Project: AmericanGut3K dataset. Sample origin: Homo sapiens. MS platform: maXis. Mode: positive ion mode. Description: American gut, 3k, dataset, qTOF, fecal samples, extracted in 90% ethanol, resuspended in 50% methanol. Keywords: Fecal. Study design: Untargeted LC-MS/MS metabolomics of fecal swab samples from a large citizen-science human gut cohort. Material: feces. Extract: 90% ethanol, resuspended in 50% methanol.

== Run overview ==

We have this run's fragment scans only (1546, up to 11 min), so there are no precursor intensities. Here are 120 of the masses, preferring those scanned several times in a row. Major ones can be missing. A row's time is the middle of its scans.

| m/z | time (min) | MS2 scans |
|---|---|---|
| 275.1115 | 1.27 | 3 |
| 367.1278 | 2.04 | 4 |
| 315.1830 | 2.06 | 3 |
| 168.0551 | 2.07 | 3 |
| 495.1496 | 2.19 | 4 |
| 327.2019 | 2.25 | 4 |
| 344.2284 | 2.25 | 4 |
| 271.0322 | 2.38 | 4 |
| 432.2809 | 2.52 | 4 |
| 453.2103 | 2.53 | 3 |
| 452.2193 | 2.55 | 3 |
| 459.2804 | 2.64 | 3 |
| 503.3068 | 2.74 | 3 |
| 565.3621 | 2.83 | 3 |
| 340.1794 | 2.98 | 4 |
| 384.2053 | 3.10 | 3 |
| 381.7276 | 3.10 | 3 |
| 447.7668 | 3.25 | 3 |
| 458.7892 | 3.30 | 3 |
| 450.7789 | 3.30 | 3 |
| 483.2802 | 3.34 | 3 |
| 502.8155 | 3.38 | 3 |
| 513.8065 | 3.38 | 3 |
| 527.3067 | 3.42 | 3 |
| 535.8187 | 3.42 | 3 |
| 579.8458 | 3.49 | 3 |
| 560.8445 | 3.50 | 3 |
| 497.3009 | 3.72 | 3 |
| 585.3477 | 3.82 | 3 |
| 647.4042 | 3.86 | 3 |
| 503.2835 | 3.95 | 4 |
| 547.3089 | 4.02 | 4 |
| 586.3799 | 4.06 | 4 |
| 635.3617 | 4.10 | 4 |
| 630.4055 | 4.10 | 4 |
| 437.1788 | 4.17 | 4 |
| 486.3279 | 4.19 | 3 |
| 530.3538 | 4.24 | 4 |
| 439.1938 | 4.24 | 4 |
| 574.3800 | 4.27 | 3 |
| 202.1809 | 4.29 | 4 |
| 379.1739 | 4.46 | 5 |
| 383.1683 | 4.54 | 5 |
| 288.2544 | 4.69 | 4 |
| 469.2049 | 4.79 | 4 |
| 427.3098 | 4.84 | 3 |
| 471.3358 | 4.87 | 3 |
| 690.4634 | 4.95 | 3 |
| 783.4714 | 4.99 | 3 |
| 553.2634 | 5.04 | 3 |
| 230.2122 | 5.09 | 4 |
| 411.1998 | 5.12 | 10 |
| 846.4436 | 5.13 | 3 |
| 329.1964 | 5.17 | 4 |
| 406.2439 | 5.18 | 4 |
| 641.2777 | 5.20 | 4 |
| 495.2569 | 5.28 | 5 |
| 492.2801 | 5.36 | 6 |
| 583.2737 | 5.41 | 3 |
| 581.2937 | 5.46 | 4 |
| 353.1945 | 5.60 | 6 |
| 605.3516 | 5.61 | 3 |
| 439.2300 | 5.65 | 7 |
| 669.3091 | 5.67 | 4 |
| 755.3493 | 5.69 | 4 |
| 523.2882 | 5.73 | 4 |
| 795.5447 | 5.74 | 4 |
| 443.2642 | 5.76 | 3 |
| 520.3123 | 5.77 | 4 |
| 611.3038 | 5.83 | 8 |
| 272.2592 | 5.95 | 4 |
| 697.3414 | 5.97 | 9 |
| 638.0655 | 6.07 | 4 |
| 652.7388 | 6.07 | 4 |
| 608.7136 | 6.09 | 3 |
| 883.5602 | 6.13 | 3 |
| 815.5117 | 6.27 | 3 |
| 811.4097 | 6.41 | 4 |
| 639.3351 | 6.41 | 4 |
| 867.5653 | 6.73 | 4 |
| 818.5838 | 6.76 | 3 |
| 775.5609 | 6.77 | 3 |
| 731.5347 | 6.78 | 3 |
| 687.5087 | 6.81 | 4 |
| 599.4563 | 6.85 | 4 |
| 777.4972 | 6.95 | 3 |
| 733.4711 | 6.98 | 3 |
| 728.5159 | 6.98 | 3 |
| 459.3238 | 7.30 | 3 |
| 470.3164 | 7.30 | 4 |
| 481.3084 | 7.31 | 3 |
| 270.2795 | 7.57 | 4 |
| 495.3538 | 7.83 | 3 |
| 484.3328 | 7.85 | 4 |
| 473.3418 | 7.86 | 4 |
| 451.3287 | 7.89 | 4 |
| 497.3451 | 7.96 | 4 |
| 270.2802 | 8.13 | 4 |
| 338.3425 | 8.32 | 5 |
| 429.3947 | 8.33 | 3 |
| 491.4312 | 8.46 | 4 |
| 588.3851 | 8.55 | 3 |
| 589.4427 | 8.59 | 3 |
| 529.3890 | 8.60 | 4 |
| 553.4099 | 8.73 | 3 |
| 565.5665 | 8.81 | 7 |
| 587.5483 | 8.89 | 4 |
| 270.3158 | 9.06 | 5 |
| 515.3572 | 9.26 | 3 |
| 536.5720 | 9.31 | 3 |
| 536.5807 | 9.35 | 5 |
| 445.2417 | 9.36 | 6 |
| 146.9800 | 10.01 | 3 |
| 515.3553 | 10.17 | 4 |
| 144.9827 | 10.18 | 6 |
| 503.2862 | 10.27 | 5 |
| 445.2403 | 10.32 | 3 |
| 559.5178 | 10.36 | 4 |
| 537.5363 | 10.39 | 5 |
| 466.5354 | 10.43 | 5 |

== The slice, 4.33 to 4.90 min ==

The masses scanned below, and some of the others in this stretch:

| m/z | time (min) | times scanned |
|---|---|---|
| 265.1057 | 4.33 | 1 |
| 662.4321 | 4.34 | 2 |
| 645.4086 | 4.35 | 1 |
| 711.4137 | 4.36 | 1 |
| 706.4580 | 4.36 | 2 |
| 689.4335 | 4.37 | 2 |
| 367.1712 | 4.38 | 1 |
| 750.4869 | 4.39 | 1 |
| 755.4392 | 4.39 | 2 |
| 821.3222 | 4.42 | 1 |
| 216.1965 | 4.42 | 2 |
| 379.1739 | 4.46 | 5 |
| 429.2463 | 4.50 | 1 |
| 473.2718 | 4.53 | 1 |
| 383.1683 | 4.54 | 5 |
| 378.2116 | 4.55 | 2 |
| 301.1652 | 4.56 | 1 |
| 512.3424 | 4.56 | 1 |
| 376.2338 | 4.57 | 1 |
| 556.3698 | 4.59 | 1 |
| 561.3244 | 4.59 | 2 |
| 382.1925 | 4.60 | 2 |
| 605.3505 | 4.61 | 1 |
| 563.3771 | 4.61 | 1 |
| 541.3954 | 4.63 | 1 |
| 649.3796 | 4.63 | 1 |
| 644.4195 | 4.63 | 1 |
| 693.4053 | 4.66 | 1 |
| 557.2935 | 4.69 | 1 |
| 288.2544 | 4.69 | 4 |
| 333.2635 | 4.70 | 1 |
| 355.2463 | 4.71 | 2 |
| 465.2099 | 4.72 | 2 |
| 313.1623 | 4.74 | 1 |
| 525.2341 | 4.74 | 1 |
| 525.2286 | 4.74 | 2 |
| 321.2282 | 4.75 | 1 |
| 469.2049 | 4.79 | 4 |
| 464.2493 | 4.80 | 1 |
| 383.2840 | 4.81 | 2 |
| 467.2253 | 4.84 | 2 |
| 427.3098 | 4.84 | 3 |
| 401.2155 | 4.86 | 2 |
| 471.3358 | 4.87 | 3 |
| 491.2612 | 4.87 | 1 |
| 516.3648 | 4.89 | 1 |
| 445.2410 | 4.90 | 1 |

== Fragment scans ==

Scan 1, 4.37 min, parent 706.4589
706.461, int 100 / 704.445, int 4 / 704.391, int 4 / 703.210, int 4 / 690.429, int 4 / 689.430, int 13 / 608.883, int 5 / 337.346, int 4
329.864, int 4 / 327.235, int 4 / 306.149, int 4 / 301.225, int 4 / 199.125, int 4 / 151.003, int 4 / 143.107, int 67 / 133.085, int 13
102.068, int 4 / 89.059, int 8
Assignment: Ion formula probably C32H68NO15+. This scan alone may not settle the call.
Fragment ions: 89.059 = C4H9O2+; 143.107 = C8H15O2+; 306.149 = C20H20NO2+; 337.346 = C23H45O+; 689.430 = C32H65O15+ (NH3 lost); 690.429 = C31H64NO15+ (CH4 lost); 706.461 = precursor

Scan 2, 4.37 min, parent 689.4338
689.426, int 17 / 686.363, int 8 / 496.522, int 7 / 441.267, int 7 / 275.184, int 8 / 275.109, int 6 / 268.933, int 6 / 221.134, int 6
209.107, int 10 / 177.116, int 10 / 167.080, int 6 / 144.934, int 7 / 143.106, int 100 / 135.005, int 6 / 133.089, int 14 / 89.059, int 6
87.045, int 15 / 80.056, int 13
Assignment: Ion formula probably C32H65O15+. Another ion of the same compound would help confirm this.
Fragment ions: 89.059 = C4H9O2+; 143.106 = C8H15O2+; 275.184 = C14H27O5+; 441.267 = C20H41O10+; 689.426 = precursor

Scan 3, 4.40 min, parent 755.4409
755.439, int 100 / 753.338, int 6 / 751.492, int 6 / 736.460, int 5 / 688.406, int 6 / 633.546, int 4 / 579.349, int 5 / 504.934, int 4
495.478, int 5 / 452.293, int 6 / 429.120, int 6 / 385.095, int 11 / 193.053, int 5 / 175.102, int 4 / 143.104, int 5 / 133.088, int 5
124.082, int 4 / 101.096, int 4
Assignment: Ion formula probably C34H68NaO16+. Another ion of the same compound would help confirm this.

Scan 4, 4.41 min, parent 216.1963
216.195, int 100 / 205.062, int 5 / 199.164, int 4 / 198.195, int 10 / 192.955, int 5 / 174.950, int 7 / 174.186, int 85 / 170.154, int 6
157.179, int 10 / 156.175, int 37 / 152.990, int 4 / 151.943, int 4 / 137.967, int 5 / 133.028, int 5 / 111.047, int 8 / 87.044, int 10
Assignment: The ion is C12H26NO2+. This scan alone may not settle the call.

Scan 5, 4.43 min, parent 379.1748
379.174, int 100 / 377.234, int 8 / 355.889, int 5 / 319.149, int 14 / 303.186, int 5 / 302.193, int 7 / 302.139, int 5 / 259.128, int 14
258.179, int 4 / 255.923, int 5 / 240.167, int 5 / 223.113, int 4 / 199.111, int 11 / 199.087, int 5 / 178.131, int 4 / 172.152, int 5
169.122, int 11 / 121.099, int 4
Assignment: Ion formula probably C18H28NaO7+. This scan alone may not settle the call.

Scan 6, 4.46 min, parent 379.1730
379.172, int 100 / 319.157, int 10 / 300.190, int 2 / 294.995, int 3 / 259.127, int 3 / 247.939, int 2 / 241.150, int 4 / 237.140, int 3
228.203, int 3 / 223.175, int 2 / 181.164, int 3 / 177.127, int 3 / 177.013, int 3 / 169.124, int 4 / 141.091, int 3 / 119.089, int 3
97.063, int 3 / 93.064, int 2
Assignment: Ion formula probably C18H28NaO7+. This scan alone may not settle the call.

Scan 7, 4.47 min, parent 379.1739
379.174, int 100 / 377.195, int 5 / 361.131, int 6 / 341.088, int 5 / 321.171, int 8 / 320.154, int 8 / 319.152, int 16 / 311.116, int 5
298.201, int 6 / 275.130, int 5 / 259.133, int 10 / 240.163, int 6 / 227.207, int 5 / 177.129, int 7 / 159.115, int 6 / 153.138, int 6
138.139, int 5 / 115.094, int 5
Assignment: Ion formula probably C18H28NaO7+. This scan alone may not settle the call.

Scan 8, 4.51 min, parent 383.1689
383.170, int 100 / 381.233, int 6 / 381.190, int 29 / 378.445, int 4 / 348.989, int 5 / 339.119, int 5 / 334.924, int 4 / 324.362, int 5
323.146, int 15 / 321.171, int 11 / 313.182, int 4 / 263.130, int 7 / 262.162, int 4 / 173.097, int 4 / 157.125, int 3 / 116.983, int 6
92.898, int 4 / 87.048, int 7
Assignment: Precursor loses C2H4O2 to 323.146. No formula scored well. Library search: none.

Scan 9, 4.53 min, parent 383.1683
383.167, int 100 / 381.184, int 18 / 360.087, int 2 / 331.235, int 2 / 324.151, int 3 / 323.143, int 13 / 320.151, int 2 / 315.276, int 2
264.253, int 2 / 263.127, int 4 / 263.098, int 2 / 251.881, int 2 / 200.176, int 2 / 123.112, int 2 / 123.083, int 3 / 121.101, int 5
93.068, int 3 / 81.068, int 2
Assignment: Ion formula probably C17H28NaO8+. This scan alone may not settle the call.

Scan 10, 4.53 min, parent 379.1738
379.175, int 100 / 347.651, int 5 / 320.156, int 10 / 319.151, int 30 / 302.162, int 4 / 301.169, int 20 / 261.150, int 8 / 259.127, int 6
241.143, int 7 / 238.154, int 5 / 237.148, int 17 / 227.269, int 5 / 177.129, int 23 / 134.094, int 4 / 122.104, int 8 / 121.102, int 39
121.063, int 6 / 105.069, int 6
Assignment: Precursor loses C2H4O2 to 319.151. Small ions: 121.102 C9H13+, 105.069 C8H9+. No formula scored well. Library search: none.

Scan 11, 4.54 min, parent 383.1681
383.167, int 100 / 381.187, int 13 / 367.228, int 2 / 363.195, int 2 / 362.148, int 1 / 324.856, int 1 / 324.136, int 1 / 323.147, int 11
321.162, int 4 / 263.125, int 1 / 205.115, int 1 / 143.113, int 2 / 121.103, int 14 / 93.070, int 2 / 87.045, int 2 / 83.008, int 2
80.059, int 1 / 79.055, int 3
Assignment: Ion formula probably C17H28NaO8+. This scan alone may not settle the call.

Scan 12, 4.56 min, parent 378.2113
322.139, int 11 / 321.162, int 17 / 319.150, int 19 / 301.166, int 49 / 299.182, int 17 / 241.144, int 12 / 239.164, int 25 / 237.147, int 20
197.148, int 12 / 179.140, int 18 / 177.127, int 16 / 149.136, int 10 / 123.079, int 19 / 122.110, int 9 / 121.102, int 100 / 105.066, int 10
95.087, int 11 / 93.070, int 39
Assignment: Likely formula C17H28O8 ([M+NH4]+, ion C17H32NO8+). This scan alone may not settle the call.
Fragment ions: 93.070 = C7H9+; 121.102 = C9H13+; 123.079 = C8H11O+; 177.127 = C12H17O+; 237.147 = C14H21O3+; 239.164 = C14H23O3+; 241.144 = C13H21O4+

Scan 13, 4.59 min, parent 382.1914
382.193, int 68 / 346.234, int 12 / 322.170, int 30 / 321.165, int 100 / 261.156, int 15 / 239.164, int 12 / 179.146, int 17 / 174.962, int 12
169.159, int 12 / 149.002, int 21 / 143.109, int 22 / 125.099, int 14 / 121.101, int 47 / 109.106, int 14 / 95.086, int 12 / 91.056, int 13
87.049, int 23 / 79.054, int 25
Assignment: Small ions: 169.159 C11H21O+, 121.101 C9H13+, 95.086 C7H11+, 79.054 C6H7+. No formula scored well. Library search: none.

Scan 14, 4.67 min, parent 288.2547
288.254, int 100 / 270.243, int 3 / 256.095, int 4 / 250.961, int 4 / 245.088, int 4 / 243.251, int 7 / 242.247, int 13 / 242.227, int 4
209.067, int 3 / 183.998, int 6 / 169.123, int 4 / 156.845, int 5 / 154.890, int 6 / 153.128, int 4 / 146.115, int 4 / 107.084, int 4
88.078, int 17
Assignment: The ion is C16H34NO3+. This scan alone may not settle the call.

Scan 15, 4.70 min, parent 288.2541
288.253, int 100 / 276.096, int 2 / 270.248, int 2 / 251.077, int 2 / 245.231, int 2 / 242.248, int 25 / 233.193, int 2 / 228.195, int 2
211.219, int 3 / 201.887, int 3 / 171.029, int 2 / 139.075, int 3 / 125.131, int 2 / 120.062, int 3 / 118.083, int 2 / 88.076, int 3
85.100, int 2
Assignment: Likely formula C16H33NO3 ([M+H]+, ion C16H34NO3+). Class: Carboxylic acids and derivatives.
Fragment ions: 85.100 = C6H13+; 88.076 = C4H10NO+; 139.075 = C8H11O2+; 228.195 = C13H26NO2+ (C3H8O lost); 242.248 = C15H32NO+ (CH2O2 lost); 288.253 = precursor

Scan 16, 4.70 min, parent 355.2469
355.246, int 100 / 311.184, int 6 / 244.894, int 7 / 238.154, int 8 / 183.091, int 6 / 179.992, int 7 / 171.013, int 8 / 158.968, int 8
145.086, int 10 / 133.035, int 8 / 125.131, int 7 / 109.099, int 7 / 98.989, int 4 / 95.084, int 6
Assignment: Ion formula probably C18H36NaO5+. Another ion of the same compound would help confirm this.

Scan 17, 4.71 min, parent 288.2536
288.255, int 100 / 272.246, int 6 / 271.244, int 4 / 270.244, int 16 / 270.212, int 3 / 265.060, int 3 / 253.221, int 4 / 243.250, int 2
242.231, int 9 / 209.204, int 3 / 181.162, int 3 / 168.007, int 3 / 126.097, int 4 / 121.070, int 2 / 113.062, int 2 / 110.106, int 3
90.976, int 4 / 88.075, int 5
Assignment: Likely formula C16H33NO3 ([M+H]+, ion C16H34NO3+).

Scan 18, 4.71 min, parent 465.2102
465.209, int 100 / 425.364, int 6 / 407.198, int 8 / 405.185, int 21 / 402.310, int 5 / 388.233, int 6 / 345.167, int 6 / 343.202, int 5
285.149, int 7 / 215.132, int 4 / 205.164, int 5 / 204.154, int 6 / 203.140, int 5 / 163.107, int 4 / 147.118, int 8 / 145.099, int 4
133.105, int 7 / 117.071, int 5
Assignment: Ion formula probably C22H34NaO9+. This scan alone may not settle the call.

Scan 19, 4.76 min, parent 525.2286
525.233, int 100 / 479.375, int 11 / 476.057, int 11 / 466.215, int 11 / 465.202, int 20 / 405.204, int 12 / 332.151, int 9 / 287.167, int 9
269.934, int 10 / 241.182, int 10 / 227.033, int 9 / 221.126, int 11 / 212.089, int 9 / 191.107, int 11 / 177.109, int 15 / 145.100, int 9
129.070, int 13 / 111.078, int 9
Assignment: Ion formula probably C24H38NaO11+. This scan alone may not settle the call.

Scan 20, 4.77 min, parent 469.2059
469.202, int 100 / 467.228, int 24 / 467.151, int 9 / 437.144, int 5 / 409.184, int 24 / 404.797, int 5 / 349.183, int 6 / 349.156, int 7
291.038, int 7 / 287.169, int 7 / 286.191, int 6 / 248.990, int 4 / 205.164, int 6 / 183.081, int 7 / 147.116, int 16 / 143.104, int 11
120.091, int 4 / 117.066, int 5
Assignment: Ion formula probably C21H34NaO10+. This scan alone may not settle the call.

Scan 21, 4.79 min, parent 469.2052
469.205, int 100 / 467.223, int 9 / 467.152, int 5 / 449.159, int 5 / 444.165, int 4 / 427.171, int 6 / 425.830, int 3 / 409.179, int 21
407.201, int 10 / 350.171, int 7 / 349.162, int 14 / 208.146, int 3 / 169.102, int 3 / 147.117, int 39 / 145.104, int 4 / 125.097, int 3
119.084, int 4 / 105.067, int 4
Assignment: Ion formula probably C21H34NaO10+. This scan alone may not settle the call.
Fragment ions: 125.097 = C8H13O+; 147.117 = C11H15+; 407.201 = C20H32NaO7+ (CH2O3 lost); 469.205 = precursor

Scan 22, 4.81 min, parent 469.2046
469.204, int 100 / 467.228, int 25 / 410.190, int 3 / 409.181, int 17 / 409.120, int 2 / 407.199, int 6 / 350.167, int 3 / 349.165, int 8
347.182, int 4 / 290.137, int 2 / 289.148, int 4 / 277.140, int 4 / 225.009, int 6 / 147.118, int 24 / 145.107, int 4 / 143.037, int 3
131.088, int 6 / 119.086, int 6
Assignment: Ion formula probably C25H27F2N4O3+.
Fragment ions: 147.118 = C8H16FO+; 277.140 = C17H19F2O+; 290.137 = C14H18N4O3+•; 347.182 = C21H25F2O2+; 409.181 = C23H23F2N4O+ (C2H4O2 lost); 469.204 = precursor
Possible structures for C25H26F2N4O3 [M+H]+ (probability): COCCn1c(=O)c2c(ncn2Cc2ccc(C(C)(C)C)cc2)n(-c2ccc(F)cc2F)c1=O: 29%; something else: 71%

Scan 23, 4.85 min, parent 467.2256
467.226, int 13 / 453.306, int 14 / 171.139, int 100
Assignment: Ion formula probably C22H36NaO9+. This scan alone may not settle the call.

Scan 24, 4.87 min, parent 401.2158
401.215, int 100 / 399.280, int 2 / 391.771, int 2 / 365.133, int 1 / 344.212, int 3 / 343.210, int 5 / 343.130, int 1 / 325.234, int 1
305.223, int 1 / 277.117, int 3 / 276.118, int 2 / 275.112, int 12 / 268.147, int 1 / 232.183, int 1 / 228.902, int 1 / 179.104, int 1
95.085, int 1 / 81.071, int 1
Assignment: Likely formula C18H34O8 ([M+Na]+, ion C18H34NaO8+). This scan alone may not settle the call.
Fragment ions: 95.085 = C7H11+; 179.104 = C9H16NaO2+; 275.112 = C12H19O7+; 401.215 = precursor
Possible structures for C18H34O8 [M+Na]+ (probability): CCCCCCCC(=O)OCCOCCOCCOCCOCC(=O)O: 39%; CCCCC(CC)C(=O)OCCOCCOCCOCCOCC(=O)O: 21%; something else: 40%

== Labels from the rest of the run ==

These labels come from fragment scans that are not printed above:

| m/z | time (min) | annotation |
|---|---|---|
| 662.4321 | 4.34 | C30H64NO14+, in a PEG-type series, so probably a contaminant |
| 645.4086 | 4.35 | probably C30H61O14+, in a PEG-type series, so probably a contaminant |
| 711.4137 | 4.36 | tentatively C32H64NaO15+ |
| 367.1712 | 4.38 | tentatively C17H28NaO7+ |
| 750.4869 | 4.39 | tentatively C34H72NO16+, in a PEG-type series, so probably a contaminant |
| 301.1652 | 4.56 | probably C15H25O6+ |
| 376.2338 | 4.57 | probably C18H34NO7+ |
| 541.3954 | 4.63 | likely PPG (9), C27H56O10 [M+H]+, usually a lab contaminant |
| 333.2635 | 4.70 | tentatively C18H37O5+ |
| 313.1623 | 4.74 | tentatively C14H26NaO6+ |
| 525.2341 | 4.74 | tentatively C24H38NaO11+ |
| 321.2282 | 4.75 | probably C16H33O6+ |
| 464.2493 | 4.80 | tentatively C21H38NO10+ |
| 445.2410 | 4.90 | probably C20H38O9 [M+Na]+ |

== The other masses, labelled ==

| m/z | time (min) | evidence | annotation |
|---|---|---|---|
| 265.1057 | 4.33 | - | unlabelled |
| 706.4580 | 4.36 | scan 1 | tentatively C32H68NO15+, in a PEG-type series, so probably a contaminant |
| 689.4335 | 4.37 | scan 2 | tentatively C32H65O15+, in a PEG-type series, so probably a contaminant |
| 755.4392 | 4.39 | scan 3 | tentatively C34H68NaO16+ |
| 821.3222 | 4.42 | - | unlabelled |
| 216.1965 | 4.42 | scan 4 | probably C12H26NO2+ |
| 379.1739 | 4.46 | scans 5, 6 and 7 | tentatively C18H28NaO7+ |
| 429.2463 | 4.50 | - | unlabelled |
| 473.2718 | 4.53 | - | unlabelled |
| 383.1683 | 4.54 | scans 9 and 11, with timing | probably [M+Na]+ of the molecule that gives 378.2116 (C17H28O8) |
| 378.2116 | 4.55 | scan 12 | probably C17H28O8 [M+NH4]+ |
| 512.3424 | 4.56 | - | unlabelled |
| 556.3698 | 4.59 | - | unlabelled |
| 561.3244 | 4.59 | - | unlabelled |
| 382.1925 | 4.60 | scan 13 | unlabelled |
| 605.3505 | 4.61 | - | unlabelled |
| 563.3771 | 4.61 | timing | probably [M+Na]+ of the molecule that gives 541.3954 (likely PPG (9)), usually a lab contaminant |
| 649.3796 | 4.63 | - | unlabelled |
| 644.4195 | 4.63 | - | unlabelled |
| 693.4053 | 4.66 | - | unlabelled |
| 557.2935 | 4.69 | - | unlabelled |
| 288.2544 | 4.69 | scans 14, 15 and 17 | probably C16H33NO3 [M+H]+ |
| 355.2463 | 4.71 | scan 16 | tentatively C18H36NaO5+ |
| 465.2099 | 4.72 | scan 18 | tentatively C22H34NaO9+ |
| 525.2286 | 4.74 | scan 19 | tentatively C24H38NaO11+ |
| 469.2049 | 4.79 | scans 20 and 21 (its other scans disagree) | tentatively C21H34NaO10+ |
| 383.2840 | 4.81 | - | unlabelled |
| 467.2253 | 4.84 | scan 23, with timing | tentatively C22H36NaO9+, though it may just be [M+2Na-H]+ of the molecule that gives 445.2410 (C20H38O9) |
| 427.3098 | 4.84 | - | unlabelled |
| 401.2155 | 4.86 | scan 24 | probably C18H34O8 [M+Na]+ |
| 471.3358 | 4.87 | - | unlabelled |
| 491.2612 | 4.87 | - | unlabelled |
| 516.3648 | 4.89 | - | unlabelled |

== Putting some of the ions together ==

- At 4.55 min, 2 masses probably come from one molecule, C17H28O8: 378.2116 [M+NH4]+ and 383.1683 [M+Na]+.
- At 4.63 min, 2 masses probably come from one molecule, likely PPG (9) (C27H56O10), usually a lab contaminant: 541.3954 [M+H]+ and 563.3771 [M+Na]+.